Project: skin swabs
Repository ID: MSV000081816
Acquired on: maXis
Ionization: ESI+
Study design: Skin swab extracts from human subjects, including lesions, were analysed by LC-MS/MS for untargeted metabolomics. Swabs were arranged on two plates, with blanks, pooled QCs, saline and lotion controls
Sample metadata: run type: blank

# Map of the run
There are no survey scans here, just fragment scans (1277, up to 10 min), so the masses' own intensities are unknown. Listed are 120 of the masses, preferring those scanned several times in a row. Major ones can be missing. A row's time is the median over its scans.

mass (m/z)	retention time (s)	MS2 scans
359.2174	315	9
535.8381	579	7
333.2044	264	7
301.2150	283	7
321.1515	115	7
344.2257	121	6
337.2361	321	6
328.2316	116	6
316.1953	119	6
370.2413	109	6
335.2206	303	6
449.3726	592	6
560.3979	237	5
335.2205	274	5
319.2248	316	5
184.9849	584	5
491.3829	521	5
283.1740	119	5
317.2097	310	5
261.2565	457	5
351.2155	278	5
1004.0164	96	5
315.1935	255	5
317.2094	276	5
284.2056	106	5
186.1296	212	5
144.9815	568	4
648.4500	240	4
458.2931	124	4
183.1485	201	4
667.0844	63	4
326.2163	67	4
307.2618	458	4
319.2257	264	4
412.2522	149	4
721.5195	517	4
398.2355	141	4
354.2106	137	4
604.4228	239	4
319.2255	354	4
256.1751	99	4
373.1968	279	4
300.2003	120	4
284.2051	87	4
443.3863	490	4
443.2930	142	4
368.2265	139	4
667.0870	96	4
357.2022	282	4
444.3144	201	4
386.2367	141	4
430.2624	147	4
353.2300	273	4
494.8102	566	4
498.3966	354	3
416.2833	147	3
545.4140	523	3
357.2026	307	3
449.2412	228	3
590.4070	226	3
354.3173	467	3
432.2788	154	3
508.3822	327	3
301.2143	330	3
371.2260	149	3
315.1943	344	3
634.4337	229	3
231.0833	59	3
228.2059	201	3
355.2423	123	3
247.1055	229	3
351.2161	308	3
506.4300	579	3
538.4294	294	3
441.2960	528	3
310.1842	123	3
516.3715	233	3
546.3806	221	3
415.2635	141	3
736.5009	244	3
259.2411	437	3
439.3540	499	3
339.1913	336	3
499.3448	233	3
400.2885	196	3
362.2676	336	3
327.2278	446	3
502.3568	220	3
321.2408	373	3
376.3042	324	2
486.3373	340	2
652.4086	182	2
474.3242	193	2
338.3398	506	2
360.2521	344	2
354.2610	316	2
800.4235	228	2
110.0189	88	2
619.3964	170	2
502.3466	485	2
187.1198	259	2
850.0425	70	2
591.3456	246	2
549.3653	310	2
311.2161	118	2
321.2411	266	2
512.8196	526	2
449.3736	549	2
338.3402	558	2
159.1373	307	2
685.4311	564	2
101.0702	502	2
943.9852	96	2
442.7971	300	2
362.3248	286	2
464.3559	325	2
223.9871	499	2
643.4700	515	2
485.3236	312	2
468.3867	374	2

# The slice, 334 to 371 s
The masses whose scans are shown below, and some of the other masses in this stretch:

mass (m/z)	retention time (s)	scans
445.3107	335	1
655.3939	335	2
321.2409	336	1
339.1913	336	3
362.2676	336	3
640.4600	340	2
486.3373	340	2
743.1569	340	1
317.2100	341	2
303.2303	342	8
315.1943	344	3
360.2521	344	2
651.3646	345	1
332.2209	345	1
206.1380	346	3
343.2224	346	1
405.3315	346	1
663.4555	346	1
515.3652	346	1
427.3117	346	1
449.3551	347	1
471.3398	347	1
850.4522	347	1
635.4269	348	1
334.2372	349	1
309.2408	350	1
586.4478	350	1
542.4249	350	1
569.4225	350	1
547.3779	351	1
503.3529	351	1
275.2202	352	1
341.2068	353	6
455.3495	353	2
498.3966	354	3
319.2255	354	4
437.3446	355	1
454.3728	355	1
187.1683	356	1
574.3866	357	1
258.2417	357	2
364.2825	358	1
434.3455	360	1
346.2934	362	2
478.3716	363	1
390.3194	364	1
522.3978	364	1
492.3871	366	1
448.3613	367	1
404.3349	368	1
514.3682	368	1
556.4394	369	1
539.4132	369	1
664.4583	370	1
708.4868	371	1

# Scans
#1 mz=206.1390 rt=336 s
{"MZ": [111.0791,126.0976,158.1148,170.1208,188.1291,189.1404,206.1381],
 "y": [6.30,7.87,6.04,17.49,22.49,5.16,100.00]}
C9H20NO4+; most likely C9H19NO4 as [M+H]+. No structure assigned.

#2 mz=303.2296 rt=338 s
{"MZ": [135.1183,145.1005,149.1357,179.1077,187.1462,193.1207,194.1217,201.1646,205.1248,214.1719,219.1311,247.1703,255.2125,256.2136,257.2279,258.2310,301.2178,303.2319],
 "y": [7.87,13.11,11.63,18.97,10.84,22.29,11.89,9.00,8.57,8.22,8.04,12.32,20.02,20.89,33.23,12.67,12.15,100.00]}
Tentative composition C20H31O2+.

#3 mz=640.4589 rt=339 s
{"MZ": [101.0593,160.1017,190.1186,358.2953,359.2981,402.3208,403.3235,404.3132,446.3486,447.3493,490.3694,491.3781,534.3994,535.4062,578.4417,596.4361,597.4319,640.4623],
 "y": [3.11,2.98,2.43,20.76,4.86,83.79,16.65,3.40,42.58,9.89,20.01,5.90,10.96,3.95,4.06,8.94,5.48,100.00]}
Formula candidates: C39H62NO6+ 0.14.

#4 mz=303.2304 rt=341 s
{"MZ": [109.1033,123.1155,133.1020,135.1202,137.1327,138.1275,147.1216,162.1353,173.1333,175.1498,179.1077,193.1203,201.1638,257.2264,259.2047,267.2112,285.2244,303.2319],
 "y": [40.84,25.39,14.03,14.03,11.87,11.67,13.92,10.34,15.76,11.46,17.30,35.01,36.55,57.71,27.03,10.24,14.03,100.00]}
Composition C20H31O2+; not identified further. Confidence 1.00.
Ranked candidates for C20H30O2 [M+H]+: (5xi,9xi,13alpha)-Pimara-7,15-dien-18-oic acid, C=CC1(C)CCC2C(=CCC3C(C)(C(=O)O)CCCC23C)C1, p=10% | other, p=90%
Peaks: 303.2319 = C20H31O2+ precursor | 267.2112 = C20H27+ | 259.2047 = C18H27O+ | 257.2264 = C19H29+ | 201.1638 = C15H21+ | 193.1203 = C12H17O2+ | 179.1077 = C11H15O2+ | 175.1498 = C13H19+ | 173.1333 = C13H17+ | 137.1327 = C10H17+ | 133.1020 = C10H13+ | 123.1155 = C9H15+

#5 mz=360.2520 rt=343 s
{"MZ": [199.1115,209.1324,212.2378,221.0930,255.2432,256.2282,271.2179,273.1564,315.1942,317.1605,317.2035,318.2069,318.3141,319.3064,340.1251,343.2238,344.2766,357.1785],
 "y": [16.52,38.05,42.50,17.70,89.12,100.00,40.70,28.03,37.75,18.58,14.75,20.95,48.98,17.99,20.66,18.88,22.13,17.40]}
Tentative composition C22H34NO3+. Another ion of the same compound would help confirm this.

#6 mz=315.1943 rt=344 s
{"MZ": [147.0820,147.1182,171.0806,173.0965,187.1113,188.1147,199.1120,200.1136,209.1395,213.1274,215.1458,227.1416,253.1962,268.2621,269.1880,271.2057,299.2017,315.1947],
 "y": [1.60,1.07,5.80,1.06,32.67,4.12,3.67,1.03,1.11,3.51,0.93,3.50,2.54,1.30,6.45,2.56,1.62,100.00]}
Level 3: C20H26O3 | [M+H]+ | 1,4a-dimethyl-9-oxo-7-propan-2-yl-3,4,10,10a-tetrahydro-2H-phenanthrene-1-carboxylic acid or isomer | CC(C)c1ccc2c(c1)C(=O)CC1C(C)(C(=O)O)CCCC21C.
Peaks: 315.1947 = C20H27O3+ precursor | 271.2057 = C19H27O+ | 269.1880 = C19H25O+ | 253.1962 = C19H25+ | 227.1416 = C16H19O+ | 213.1274 = C15H17O+ | 199.1120 = C14H15O+ | 187.1113 = C13H15O+ | 173.0965 = C12H13O+ | 171.0806 = C12H11O+ | 147.1182 = C11H15+ | 147.0820 = C10H11O+

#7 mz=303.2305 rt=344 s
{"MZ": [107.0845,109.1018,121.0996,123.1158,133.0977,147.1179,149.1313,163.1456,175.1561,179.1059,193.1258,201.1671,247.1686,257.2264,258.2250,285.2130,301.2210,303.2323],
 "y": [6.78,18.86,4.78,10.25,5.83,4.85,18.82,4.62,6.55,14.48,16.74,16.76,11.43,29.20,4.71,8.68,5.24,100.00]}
Composition C20H31O2+; not identified further. Confidence 0.99. Likely class: Prenol lipids.
Peaks: 303.2323 = C20H31O2+ precursor | 257.2264 = C19H29+ | 247.1686 = C16H23O2+ | 179.1059 = C11H15O2+ | 149.1313 = C11H17+ | 147.1179 = C11H15+ | 123.1158 = C9H15+ | 121.0996 = C9H13+ | 109.1018 = C8H13+ | 107.0845 = C8H11+

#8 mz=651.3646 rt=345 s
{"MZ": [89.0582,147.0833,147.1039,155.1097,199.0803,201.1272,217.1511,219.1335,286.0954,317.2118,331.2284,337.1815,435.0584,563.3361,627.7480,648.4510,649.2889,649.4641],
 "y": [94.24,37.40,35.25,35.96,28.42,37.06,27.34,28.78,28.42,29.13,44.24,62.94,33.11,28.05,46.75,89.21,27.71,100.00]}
Appears at about the same time as scan 6, and together they fit one molecule, C20H26O3, as [M+H]+ there and [2M+Na]+ here. The ion is then C40H52NaO6+.

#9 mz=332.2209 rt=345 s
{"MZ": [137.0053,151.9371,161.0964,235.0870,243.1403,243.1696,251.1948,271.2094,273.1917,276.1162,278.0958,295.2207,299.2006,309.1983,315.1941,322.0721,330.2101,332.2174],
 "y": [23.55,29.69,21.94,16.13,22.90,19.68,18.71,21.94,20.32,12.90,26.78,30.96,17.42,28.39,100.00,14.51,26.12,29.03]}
Appears at about the same time as scan 6, and the two masses fit one molecule, C20H26O3, as [M+H]+ there and [M+NH4]+ here. So this ion is probably C20H30NO3+.

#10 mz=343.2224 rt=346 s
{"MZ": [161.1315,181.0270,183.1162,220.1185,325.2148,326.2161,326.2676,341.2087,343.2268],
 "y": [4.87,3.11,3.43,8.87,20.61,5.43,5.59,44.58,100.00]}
Tentative composition C20H32NaO3+.

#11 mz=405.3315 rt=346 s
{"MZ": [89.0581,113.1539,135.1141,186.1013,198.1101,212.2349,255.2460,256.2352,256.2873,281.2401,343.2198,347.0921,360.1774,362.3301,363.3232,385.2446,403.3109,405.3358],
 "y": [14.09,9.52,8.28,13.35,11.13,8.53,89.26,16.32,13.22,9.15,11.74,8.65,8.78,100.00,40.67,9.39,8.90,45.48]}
Mass differences fit C2H2O to 363.3232. Fragments with one fitting formula: 89.0581 C4H9O2+.

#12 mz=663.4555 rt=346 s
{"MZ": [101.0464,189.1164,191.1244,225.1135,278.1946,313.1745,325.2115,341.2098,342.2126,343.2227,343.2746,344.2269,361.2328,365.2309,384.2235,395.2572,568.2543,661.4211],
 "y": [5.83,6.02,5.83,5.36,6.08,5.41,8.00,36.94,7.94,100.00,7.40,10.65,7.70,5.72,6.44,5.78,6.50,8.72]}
Tentative composition C40H64NaO6+. Confidence 0.83.
Peaks: 325.2115 = C20H30NaO2+ | 313.1745 = C18H26NaO3+ | 225.1135 = C12H17O4+

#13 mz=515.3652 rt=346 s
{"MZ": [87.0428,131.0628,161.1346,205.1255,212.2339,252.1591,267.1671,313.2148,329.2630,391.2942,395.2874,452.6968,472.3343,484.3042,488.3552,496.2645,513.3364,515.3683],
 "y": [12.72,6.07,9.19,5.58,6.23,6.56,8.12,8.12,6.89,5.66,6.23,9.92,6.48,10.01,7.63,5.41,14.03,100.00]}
Mass differences fit HCN to 488.3552. Fragments with one fitting formula: 87.0428 C4H7O2+.

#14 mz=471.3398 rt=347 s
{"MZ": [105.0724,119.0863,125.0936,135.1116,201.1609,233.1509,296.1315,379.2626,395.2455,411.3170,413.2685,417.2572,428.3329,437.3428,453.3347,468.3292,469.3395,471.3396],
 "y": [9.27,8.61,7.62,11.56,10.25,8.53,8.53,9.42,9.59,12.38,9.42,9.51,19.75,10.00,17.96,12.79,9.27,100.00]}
Mass differences fit HNCO to 428.3329, C2H4O2 to 411.3170.

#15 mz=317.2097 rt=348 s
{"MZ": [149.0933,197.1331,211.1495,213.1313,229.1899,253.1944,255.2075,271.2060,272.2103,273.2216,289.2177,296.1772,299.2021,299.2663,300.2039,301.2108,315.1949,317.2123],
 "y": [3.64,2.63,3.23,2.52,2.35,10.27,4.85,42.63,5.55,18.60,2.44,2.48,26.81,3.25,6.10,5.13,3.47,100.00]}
C20H29O3+; most likely C20H28O3 as [M+H]+. No structure assigned. Confidence 0.87.
Peaks: 317.2123 = C20H29O3+ precursor | 299.2021 = C20H27O2+ | 289.2177 = C19H29O2+ | 273.2216 = C19H29O+ | 271.2060 = C19H27O+ | 255.2075 = C19H27+ | 253.1944 = C19H25+ | 211.1495 = C16H19+ | 197.1331 = C15H17+

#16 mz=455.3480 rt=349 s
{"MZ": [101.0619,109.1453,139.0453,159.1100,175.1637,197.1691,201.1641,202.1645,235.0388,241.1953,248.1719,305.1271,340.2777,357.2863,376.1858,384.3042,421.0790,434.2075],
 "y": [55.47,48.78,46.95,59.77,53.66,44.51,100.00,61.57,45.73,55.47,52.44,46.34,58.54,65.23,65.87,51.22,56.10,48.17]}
Tentative composition C30H47O3+. This scan alone may not settle the call. Much of the strong signal is not assigned to this ion.

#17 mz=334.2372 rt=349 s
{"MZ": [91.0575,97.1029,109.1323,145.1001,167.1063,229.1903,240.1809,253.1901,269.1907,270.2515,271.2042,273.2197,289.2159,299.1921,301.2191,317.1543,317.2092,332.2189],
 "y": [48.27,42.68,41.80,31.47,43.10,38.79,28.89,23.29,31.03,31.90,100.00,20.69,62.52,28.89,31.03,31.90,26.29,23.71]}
Tentative composition C20H32NO3+.

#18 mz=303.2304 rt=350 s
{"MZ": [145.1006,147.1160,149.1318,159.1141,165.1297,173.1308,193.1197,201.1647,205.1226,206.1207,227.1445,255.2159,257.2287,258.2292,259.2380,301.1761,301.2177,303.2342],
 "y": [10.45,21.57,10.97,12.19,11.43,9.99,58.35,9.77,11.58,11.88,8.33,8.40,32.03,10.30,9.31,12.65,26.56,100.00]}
Tentative composition C20H31O2+.

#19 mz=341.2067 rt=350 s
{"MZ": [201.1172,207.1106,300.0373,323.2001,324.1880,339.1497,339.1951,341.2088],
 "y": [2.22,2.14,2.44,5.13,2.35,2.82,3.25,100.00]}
Composition C20H30NaO3+; not identified further. Another ion of the same compound would help confirm this.

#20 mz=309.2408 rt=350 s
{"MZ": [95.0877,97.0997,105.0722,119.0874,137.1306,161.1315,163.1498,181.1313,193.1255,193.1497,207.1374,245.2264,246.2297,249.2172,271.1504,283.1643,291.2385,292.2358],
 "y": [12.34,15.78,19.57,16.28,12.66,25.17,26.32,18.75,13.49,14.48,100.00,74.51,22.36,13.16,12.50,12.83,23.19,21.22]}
Mass differences fit C2H4O2 to 249.2172, CH2O2 + H2O to 245.2264. Formula candidates: C19H33O3+ 0.55. The first would be C19H32O3 as [M+H]+. Assuming C19H33O3+: peaks explained: 245.2264 C18H29+, 207.1374 C13H19O2+, 163.1498 C12H19+, 161.1315 C12H17+, 137.1306 C10H17+, 97.0997 C7H13+.

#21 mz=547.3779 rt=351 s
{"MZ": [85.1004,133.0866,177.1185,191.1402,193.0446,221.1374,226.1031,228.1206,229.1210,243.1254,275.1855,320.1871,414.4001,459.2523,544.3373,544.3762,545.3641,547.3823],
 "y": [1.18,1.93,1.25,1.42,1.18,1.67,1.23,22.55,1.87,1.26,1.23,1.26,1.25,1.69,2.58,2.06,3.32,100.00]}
Fragments with one fitting formula: 85.1004 C6H13+. Formula candidates: C28H55N2O6S+ 0.09.

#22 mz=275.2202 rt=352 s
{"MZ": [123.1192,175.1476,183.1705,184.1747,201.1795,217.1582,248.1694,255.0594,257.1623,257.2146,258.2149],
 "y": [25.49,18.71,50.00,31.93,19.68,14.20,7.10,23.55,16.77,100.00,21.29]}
Composition C15H31O4+; not identified further. This scan alone may not settle the call. Much of the strong signal is not assigned to this ion.

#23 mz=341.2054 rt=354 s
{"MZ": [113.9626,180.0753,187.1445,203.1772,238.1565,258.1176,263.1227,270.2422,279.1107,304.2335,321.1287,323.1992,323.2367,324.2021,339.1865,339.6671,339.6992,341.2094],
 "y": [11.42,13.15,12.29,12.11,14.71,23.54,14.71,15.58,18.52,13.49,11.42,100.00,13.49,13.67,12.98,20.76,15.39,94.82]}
Composition C20H30NaO3+; not identified further. Another ion of the same compound would help confirm this.

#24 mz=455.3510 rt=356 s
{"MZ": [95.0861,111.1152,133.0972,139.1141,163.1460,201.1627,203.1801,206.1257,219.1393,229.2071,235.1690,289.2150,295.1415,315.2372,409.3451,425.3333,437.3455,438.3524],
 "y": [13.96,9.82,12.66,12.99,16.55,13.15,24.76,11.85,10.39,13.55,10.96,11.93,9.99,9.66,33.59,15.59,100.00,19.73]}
Composition C30H47O3+; not identified further. Confidence 0.97.
Peaks: 437.3455 = C30H45O2+ | 409.3451 = C29H45O+ | 289.2150 = C19H29O2+ | 235.1690 = C15H23O2+ | 219.1393 = C14H19O2+ | 203.1801 = C15H23+ | 201.1627 = C15H21+ | 163.1460 = C12H19+ | 111.1152 = C8H15+ | 95.0861 = C7H11+

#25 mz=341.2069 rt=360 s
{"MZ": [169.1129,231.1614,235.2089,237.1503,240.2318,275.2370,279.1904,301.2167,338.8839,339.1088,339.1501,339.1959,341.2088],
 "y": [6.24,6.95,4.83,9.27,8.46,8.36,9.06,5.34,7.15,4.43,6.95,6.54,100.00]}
Tentative composition C20H30NaO3+. Another ion of the same compound would help confirm this.

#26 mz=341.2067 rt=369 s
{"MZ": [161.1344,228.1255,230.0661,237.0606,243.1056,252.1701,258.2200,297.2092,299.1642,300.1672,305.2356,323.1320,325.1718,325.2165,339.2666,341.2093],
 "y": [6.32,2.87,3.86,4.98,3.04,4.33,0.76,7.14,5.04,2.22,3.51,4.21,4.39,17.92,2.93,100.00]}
Composition C20H30NaO3+; not identified further. Another ion of the same compound would help confirm this.

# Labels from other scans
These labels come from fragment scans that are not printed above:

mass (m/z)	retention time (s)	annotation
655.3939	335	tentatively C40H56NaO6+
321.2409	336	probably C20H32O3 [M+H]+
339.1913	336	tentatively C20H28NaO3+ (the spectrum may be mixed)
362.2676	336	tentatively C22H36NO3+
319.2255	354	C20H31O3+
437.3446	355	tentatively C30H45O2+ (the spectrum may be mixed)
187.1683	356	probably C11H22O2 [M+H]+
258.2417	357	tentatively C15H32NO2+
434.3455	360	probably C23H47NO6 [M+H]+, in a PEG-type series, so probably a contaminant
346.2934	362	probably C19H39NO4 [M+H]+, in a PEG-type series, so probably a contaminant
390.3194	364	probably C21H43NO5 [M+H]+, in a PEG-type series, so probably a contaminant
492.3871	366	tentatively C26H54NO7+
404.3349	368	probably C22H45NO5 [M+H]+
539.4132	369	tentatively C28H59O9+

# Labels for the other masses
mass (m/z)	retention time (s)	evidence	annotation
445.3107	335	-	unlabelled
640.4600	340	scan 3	unlabelled
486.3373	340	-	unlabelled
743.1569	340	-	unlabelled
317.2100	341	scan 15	probably C20H28O3 [M+H]+
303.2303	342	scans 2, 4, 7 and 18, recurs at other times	tentatively C20H31O2+ (perhaps background, or a peak's tail)
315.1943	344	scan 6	tentatively 1,4a-dimethyl-9-oxo-7-propan-2-yl-3,4,10,10a-tetrahydro-2H-phenanthrene-1-carboxylic acid or an isomer, C20H26O3 [M+H]+
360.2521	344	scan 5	tentatively C22H34NO3+
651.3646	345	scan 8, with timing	probably [2M+Na]+ of the molecule that gives 315.1943 (C20H26O3)
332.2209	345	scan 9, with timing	probably [M+NH4]+ of the molecule that gives 315.1943 (C20H26O3)
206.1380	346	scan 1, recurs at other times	probably C9H19NO4 [M+H]+ (perhaps background, or a peak's tail)
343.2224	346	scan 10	tentatively C20H32NaO3+
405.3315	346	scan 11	unlabelled
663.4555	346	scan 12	tentatively C40H64NaO6+
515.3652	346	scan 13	unlabelled
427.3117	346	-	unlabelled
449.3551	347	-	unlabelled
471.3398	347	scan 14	unlabelled
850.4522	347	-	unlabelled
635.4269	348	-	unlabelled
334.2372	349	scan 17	tentatively C20H32NO3+
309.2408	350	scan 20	unlabelled
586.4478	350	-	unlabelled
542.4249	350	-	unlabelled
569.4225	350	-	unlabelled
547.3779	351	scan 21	unlabelled
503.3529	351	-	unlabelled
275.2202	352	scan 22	probably C15H31O4+ (the spectrum may be mixed)
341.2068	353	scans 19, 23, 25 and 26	probably C20H30NaO3+
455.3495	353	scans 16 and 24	tentatively C30H47O3+ (the spectrum may be mixed)
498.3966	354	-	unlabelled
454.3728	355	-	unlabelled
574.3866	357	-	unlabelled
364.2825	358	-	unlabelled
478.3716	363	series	probably an ethoxylated polymer, one of a series with steps of C2H4O
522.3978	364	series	probably an ethoxylated polymer, one of a series with steps of C2H4O
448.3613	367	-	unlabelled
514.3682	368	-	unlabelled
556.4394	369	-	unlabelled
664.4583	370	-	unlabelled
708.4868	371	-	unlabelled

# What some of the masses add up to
- At 344 s, 3 masses probably come from one molecule, tentatively 1,4a-dimethyl-9-oxo-7-propan-2-yl-3,4,10,10a-tetrahydro-2H-phenanthrene-1-carboxylic acid or an isomer (C20H26O3): 315.1943 [M+H]+, 332.2209 [M+NH4]+ and 651.3646 [2M+Na]+.